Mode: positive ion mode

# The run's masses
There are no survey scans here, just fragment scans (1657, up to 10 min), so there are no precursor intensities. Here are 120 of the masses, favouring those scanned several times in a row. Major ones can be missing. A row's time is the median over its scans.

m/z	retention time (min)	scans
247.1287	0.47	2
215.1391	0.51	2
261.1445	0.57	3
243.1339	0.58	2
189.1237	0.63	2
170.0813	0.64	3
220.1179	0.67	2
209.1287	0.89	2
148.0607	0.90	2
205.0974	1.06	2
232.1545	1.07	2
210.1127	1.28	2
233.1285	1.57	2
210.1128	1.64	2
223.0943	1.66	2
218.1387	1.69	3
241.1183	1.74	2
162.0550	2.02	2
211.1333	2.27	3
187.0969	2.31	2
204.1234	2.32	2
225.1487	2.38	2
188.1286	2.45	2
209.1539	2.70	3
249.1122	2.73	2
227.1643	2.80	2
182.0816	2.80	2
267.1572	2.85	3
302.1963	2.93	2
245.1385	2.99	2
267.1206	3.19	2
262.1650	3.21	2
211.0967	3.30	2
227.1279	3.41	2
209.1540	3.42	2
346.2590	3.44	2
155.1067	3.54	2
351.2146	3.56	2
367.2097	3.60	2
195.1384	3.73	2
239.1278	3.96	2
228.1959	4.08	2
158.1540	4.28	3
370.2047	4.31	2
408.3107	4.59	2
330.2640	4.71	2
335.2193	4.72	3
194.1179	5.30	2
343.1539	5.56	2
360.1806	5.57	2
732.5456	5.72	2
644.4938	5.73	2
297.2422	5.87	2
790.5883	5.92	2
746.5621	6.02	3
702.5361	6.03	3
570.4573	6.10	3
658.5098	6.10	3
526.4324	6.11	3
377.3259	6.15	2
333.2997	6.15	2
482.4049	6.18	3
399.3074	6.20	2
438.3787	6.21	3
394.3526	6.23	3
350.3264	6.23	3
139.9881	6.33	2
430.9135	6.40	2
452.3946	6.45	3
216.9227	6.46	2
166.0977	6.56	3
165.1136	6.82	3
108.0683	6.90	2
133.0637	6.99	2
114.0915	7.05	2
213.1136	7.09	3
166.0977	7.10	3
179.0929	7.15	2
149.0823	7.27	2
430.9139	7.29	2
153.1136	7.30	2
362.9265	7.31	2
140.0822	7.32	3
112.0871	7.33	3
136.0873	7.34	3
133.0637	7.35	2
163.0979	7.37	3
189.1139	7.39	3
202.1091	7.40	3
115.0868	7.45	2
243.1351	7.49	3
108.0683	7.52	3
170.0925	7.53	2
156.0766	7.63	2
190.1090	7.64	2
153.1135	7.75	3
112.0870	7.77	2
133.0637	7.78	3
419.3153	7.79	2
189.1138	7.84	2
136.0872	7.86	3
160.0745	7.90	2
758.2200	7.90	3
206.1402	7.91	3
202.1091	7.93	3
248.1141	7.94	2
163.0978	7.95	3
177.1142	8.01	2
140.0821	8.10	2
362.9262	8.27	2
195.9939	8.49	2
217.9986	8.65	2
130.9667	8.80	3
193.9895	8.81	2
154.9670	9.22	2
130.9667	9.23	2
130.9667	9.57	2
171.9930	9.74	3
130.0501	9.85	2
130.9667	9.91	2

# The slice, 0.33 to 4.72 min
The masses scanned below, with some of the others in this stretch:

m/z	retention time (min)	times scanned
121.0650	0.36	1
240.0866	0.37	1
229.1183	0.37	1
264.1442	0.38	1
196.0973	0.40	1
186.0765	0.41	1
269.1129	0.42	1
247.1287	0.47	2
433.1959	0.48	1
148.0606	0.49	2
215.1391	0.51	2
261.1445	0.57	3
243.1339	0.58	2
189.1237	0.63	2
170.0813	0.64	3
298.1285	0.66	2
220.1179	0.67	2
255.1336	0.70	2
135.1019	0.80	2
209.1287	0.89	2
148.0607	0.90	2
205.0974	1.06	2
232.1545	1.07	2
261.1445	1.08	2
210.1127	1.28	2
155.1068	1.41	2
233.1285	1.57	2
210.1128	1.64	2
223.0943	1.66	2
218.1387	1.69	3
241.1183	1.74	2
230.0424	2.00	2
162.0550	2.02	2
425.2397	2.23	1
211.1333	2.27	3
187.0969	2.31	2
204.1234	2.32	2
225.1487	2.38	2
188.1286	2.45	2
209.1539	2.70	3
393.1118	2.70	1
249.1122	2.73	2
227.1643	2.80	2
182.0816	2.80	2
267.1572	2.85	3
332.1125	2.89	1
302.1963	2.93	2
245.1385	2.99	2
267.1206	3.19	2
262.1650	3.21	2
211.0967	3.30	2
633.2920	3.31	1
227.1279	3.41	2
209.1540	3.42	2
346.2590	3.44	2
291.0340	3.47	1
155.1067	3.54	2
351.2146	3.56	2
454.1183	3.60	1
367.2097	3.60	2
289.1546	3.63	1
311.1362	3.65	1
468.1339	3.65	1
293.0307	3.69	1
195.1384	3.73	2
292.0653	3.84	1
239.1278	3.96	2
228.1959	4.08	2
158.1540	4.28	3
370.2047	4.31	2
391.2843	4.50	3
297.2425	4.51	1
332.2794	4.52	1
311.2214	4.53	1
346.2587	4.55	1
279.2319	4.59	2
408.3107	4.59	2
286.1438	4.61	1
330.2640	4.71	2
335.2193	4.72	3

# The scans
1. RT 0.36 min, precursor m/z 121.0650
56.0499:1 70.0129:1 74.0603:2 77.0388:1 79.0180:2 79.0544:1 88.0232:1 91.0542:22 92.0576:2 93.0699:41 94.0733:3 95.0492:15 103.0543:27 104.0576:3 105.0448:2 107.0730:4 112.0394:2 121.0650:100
Peaks explained: 103.0543 C8H7+, 95.0492 C6H7O+, 93.0699 C7H9+, 91.0542 C7H7+, 79.0180 C5H3O+. The ion is C8H9O+.

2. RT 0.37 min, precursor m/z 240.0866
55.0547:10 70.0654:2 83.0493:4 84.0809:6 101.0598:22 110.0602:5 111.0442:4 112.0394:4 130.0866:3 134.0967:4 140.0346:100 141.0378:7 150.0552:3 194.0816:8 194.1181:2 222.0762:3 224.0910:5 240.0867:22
Assigned product ions: 194.0816 C10H12NO3+, 140.0346 C6H6NO3+, 110.0602 C6H8NO+, 101.0598 C5H9O2+, 84.0809 C5H10N+, 55.0547 C4H7+. C11H14NO5+; most likely C11H13NO5 as [M+H]+. No structure assigned. Likely class: Pyridines and derivatives.

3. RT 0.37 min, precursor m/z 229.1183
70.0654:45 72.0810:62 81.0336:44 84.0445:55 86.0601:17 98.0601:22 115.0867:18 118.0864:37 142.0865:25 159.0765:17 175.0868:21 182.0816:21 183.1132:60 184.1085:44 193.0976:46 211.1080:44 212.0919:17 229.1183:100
Assigned ions: 193.0976 C10H13N2O2+, 183.1132 C9H15N2O2+, 84.0445 C4H6NO+, 72.0810 C4H10N+. The ion is C10H17N2O4+. Likely class: Carboxylic acids and derivatives.

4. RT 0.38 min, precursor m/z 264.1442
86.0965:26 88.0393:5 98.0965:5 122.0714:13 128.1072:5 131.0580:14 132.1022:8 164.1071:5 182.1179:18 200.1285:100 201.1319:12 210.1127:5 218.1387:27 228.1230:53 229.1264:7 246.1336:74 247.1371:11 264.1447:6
Fragments: 246.1336 C11H20NO5+, 228.1230 C11H18NO4+, 218.1387 C10H20NO4+, 200.1285 C10H18NO3+, 182.1179 C10H16NO2+, 86.0965 C5H12N+. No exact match. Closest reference: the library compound, CC(C)CC(NC(C=O)C(O)C(O)C(O)CO)C(=O)O ([M+H]+ 294.1547), shifted by -30.0106 (-CH2O). (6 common, 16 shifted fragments) That gives C11H21NO6 ([M+H]+). Treat the relationship as a lead only.

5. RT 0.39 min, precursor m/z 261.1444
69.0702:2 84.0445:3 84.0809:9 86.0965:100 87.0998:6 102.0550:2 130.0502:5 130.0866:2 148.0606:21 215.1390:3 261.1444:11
Assigned product ions: 148.0606 C5H10NO4+, 86.0965 C5H12N+, 84.0809 C5H10N+. C11H20N2O5, seen as [M+H]+. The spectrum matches Leu-Glu, CC(C)CC(N)C(=O)NC(CCC(=O)O)C(=O)O (MSI level 2). Isomers are not excluded. Belongs to Carboxylic acids and derivatives.

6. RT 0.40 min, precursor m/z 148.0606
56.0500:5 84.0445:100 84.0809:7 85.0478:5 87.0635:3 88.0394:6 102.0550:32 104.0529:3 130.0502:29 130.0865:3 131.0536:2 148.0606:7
Fragments: 130.0502 C5H8NO3+, 102.0550 C4H8NO2+, 84.0445 C4H6NO+. glutamic acid, C5H9NO4, [M+H]+, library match (level 2). SMILES OC(=O)C(N)CCC(=O)O. Belongs to Organic acids and derivatives / Carboxylic acids and derivatives.

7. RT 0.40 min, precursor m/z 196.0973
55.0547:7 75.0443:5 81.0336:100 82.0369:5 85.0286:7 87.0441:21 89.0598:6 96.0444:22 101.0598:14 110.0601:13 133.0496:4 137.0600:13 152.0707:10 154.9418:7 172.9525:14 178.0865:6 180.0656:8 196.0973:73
Fragment formulas: 96.0444 C5H6NO+, 81.0336 C5H5O+. The ion is C10H14NO3+.
Candidates, with the chance of each: 1-(furan-2-ylmethyl)pyrrolidine-2-carboxylic acid, O=C(O)C1CCCN1Cc1ccco1 as [M+H]+, p=0.25 | Difurfuryl ether, c1coc(COCc2ccco2)c1 as [M+NH4]+, p=0.07 | none of these, p=0.68

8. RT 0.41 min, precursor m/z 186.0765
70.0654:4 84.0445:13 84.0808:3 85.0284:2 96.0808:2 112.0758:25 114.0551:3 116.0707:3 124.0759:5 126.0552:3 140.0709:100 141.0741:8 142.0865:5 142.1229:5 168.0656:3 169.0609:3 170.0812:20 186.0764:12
Peaks explained: 140.0709 C7H10NO2+, 112.0758 C6H10NO+. The ion is C8H12NO4+.
Candidates for C8H11NO4 [M+H]+, with the chance of each: 1-(2-oxopropanoyl)pyrrolidine-2-carboxylic acid, CC(=O)C(=O)N1CCCC1C(=O)O, p=0.23 | none of these, p=0.77

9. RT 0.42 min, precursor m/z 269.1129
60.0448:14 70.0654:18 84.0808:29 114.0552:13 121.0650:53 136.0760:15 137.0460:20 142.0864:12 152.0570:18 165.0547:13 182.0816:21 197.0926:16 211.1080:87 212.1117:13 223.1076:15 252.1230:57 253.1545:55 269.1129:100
Fragment formulas: 211.1080 C10H15N2O3+, 182.0816 C9H12NO3+, 121.0650 C8H9O+, 84.0808 C5H10N+. The ion is C12H17N2O5+.

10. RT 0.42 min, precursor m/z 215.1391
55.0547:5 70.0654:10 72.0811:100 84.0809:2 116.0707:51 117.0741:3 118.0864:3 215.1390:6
Assigned product ions: 116.0707 C5H10NO2+, 72.0811 C4H10N+, 70.0654 C4H8N+. Level 2: Valylproline | C10H18N2O3 | [M+H]+ | CC(C)C(N)C(=O)N1CCCC1C(=O)O. Class: Carboxylic acids and derivatives.

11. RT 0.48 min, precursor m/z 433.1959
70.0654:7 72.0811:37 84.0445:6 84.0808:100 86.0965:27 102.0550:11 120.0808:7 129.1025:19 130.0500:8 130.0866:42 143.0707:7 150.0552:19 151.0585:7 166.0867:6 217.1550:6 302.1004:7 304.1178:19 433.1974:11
Low-mass fragments fit 130.0866 C6H12NO2+, 129.1025 C6H13N2O+, 86.0965 C5H12N+, 84.0808 C5H10N+, 72.0811 C4H10N+.

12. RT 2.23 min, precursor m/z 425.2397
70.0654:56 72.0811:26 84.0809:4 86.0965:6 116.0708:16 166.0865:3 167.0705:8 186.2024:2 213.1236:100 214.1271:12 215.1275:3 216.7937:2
Fragments: 213.1236 C10H17N2O3+, 167.0705 C9H11O3+, 116.0708 C5H10NO2+, 86.0965 C5H12N+, 72.0811 C4H10N+, 70.0654 C4H8N+. The ion is C20H33N4O6+. Likely class: Polypeptides.

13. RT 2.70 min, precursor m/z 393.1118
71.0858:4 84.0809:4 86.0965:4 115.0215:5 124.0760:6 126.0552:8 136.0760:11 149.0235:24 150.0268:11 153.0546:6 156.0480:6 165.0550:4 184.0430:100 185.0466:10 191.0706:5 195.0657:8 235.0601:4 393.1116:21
Fragment formulas: 184.0430 C8H10NO2S+, 149.0235 C8H5O3+, 136.0760 C8H10NO+. Tentative composition C18H21N2O6S+.

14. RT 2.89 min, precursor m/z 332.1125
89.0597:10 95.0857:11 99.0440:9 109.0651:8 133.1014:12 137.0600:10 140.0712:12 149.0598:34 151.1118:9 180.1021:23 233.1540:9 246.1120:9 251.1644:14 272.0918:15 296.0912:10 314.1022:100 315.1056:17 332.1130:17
Assigned ions: 314.1022 C17H16NO5+, 272.0918 C15H14NO4+, 180.1021 C10H14NO2+, 149.0598 C9H9O2+, 140.0712 C7H10NO2+, 133.1014 C10H13+. Tentative composition C17H18NO6+.

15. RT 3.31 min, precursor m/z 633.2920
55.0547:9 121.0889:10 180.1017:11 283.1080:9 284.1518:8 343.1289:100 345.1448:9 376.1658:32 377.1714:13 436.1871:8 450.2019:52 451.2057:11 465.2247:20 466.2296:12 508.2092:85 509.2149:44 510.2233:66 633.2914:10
Fragment formulas: 508.2092 C27H30N3O7+, 343.1289 C18H19N2O5+. C34H41N4O8+; most likely C34H40N4O8 as [M+H]+. No structure assigned. Likely class: Tetrapyrroles and derivatives.

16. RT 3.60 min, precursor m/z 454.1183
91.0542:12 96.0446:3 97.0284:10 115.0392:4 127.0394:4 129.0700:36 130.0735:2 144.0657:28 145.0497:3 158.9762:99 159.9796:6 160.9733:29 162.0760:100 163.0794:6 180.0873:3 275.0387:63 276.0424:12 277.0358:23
Fragments: 275.0387 C16H13Cl2+, 162.0760 C6H12NO4+, 158.9762 C7H5Cl2+. C22H26Cl2NO5+; most likely C22H25Cl2NO5 as [M+H]+. No structure assigned.
Candidates for C22H25Cl2NO5 [M+H]+, with the chance of each: OCC1OC(NC2CCC(c3ccc(Cl)c(Cl)c3)c3ccccc32)C(O)C(O)C1O, p=0.11 | O=C(CNC1CCC(c2ccc(Cl)c(Cl)c2)c2ccccc21)C(O)C(O)C(O)CO (in silico), p=0.04 | none of these, p=0.85

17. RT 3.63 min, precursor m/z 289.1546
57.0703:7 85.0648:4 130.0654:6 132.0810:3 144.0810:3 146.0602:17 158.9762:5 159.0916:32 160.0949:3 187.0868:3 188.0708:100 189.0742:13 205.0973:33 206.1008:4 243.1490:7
Fragments: 205.0973 C11H13N2O2+, 188.0708 C11H10NO2+, 159.0916 C10H11N2+, 146.0602 C9H8NO+. Putatively Trp-C5:0 (C16H20N2O3, [M+H]+): CCCCC(=O)NC(Cc1c[nH]c2ccccc12)C(=O)O

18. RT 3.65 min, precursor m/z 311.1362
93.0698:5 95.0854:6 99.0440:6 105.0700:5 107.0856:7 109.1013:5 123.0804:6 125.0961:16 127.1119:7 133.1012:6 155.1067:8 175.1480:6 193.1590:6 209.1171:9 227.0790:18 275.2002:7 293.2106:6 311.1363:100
Comes out with scan 17, and the two masses fit one molecule, C16H20N2O3, as [M+H]+ there and [M+Na]+ here. Likely Trp-C5:0, CCCCC(=O)NC(Cc1c[nH]c2ccccc12)C(=O)O or a close isomer (C16H20N2O3, [M+Na]+). Likely class: Carboxylic acids and derivatives. Another ion of the same compound would help confirm this.

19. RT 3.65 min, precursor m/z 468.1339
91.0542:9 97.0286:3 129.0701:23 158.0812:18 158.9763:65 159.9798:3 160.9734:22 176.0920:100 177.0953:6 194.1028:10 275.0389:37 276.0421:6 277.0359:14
Peaks explained: 275.0389 C16H13Cl2+, 194.1028 C7H16NO5+, 176.0920 C7H14NO4+, 158.9763 C7H5Cl2+, 158.0812 C7H12NO3+, 129.0701 C10H9+. C23H28Cl2NO5+; most likely C23H27Cl2NO5 as [M+H]+. No structure assigned.

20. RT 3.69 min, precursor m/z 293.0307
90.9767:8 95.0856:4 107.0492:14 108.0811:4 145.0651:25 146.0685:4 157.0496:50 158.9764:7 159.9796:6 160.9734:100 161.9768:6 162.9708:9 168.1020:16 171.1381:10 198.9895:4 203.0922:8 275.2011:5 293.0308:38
Low-mass fragments fit 157.0496 C7H9O4+, 107.0492 C7H7O+.

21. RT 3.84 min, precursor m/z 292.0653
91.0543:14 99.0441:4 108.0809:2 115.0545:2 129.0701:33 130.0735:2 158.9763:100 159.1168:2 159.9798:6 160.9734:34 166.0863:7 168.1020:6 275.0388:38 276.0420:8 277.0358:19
Fragments: 275.0388 C16H13Cl2+, 158.9763 C7H5Cl2+. The ion is C16H16Cl2N+. Likely class: Tetralins.

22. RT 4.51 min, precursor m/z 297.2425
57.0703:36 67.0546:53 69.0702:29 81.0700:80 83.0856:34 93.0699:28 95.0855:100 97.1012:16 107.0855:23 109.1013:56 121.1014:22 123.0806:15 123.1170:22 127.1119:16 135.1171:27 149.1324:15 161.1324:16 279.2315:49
The ion is C18H33O3+.

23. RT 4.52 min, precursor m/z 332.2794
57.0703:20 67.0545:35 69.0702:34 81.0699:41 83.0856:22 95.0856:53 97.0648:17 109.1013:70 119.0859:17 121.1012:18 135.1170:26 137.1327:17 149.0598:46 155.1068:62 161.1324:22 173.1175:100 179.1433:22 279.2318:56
Fragment formulas: 279.2318 C18H31O2+, 173.1175 C9H17O3+, 155.1068 C9H15O2+, 109.1013 C8H13+. C18H38NO4+; most likely C18H34O4 as [M+NH4]+. No structure assigned.

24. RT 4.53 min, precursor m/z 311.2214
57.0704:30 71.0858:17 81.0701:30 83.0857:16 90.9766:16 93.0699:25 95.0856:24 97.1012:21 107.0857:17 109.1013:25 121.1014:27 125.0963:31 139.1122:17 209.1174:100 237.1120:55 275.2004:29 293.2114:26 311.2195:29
Assigned product ions: 209.1174 C12H17O3+, 125.0963 C8H13O+, 81.0701 C6H9+. The ion is C18H31O4+.

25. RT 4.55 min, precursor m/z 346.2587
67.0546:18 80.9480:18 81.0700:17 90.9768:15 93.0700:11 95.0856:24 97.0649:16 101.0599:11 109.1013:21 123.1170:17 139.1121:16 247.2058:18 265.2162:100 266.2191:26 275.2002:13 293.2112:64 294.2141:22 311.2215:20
Fragment formulas: 293.2112 C18H29O3+, 265.2162 C17H29O2+. C18H36NO5+; most likely C18H32O5 as [M+NH4]+. No structure assigned.

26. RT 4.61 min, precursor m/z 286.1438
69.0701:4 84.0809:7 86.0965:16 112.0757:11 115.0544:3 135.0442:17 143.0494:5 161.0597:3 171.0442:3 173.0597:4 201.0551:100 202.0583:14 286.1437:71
Fragment formulas: 201.0551 C12H9O3+, 135.0442 C8H7O2+, 86.0965 C5H12N+. Piperine, C17H19NO3, [M+H]+, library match (level 2). SMILES O=C(C=CC=Cc1ccc2c(c1)OCO2)N1CCCCC1. Class: Alkaloids and derivatives.

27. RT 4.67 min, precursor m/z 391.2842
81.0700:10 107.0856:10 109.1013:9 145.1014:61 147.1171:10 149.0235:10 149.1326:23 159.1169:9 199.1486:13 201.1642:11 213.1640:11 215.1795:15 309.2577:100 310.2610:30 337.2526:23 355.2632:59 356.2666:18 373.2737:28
Fragment formulas: 355.2632 C24H35O2+, 309.2577 C23H33+, 145.1014 C11H13+. Level 2: 12-Ketolithocholic acid | C24H38O4 | [M+H]+ | CC(CCC(=O)O)C1CCC2C3CCC4CC(O)CCC4(C)C3CC(=O)C12C. Compound class: Steroids and steroid derivatives.

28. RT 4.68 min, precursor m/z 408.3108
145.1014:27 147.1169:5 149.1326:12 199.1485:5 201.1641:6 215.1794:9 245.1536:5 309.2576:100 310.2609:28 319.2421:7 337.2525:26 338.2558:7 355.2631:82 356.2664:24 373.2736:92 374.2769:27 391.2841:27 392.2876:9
[M+NH4]+ of C24H38O4. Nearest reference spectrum 12-Ketolithocholic acid, CC(CCC(=O)O)C1CCC2C3CCC4CC(O)CCC4(C)C3CC(=O)C12C; the fit is partial, so an isomer is as likely. Belongs to Lipids and lipid-like molecules / Steroids and steroid derivatives.

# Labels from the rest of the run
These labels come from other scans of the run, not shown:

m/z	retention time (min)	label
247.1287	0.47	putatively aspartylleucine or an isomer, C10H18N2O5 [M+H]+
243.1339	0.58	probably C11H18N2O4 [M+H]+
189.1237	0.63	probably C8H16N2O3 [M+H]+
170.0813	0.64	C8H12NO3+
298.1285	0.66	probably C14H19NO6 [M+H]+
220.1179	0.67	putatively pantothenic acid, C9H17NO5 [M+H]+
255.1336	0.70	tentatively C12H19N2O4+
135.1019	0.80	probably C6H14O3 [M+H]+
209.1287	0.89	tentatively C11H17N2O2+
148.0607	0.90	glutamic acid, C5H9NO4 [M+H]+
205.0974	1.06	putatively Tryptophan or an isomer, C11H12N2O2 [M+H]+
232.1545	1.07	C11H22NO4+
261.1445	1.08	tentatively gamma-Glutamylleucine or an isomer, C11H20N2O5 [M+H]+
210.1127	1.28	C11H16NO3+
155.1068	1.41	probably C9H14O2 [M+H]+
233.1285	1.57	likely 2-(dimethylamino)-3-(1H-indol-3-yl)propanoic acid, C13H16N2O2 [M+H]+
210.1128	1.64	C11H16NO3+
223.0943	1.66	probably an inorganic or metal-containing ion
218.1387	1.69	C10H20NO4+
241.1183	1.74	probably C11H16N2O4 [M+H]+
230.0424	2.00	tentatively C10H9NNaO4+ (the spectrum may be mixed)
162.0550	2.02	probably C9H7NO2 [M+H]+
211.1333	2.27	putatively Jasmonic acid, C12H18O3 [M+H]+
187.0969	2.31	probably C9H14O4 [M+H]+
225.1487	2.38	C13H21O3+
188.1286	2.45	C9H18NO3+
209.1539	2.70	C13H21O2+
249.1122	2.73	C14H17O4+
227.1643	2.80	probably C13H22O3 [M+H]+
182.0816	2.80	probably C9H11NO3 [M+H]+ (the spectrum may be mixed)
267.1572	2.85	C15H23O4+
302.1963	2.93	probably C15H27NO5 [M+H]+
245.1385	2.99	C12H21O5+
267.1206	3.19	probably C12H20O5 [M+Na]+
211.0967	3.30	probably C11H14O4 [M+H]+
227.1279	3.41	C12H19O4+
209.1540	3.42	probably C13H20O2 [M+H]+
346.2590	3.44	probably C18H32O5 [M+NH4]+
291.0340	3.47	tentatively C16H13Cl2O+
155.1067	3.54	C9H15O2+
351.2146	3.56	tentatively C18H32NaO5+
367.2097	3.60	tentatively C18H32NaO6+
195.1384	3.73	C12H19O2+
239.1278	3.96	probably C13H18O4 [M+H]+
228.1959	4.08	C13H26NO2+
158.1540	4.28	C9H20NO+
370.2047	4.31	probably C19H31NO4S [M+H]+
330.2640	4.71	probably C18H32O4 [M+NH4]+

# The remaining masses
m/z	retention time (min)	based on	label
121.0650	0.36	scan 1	C8H9O+
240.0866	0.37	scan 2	probably C11H13NO5 [M+H]+
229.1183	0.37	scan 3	C10H17N2O4+
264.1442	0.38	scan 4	probably C11H21NO6 [M+H]+
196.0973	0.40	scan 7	C10H14NO3+
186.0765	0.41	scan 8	C8H12NO4+
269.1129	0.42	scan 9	C12H17N2O5+
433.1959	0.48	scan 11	unknown
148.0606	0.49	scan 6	putatively glutamic acid, C5H9NO4 [M+H]+
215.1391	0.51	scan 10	putatively Valylproline, C10H18N2O3 [M+H]+
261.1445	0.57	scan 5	putatively Leu-Glu or an isomer, C11H20N2O5 [M+H]+
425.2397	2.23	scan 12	C20H33N4O6+
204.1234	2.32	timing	probably [M+NH4]+ of the molecule that gives 187.0969 (C9H14O4)
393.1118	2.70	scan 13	tentatively C18H21N2O6S+
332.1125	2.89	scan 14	tentatively C17H18NO6+
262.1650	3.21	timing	probably [M+NH4]+ of the molecule that gives 267.1206 (C12H20O5)
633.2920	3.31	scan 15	probably C34H40N4O8 [M+H]+
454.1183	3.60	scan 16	probably C22H25Cl2NO5 [M+H]+
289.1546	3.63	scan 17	putatively Trp-C5:0, C16H20N2O3 [M+H]+
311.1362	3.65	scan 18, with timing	probably [M+Na]+ of the molecule that gives 289.1546 (putatively Trp-C5:0)
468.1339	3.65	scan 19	probably C23H27Cl2NO5 [M+H]+
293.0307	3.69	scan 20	unknown
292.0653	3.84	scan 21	C16H16Cl2N+
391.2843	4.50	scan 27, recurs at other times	putatively 12-Ketolithocholic acid, C24H38O4 [M+H]+ (perhaps background, or a peak's tail)
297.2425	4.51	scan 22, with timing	probably [M+H-H2O]+ of the molecule that gives 332.2794 (C18H34O4)
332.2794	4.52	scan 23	probably C18H34O4 [M+NH4]+
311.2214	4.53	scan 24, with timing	probably [M+H-H2O]+ of the molecule that gives 346.2587 (C18H32O5)
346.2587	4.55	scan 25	probably C18H32O5 [M+NH4]+
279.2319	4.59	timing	probably [M+H-2H2O]+ of the molecule that gives 332.2794 (C18H34O4)
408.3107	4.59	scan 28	tentatively 12-Ketolithocholic acid or an isomer, C24H38O4 [M+NH4]+
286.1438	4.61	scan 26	putatively Piperine, C17H19NO3 [M+H]+
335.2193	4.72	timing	probably [M+Na]+ of the molecule that gives 330.2640 (C18H32O4)

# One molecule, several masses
- At 2.31 min, 2 masses probably come from one molecule, C9H14O4: 187.0969 [M+H]+ and 204.1234 [M+NH4]+.
- At 3.19 min, 2 masses probably come from one molecule, C12H20O5: 267.1206 [M+Na]+ and 262.1650 [M+NH4]+.
- At 3.63 min, 2 masses probably come from one molecule, putatively Trp-C5:0 (C16H20N2O3): 289.1546 [M+H]+ and 311.1362 [M+Na]+.
- At 4.52 min, 3 masses probably come from one molecule, C18H34O4: 332.2794 [M+NH4]+, 297.2425 [M+H-H2O]+ and 279.2319 [M+H-2H2O]+.
- At 4.55 min, 2 masses probably come from one molecule, C18H32O5: 346.2587 [M+NH4]+ and 311.2214 [M+H-H2O]+.
- At 4.71 min, 2 masses probably come from one molecule, C18H32O4: 330.2640 [M+NH4]+ and 335.2193 [M+Na]+.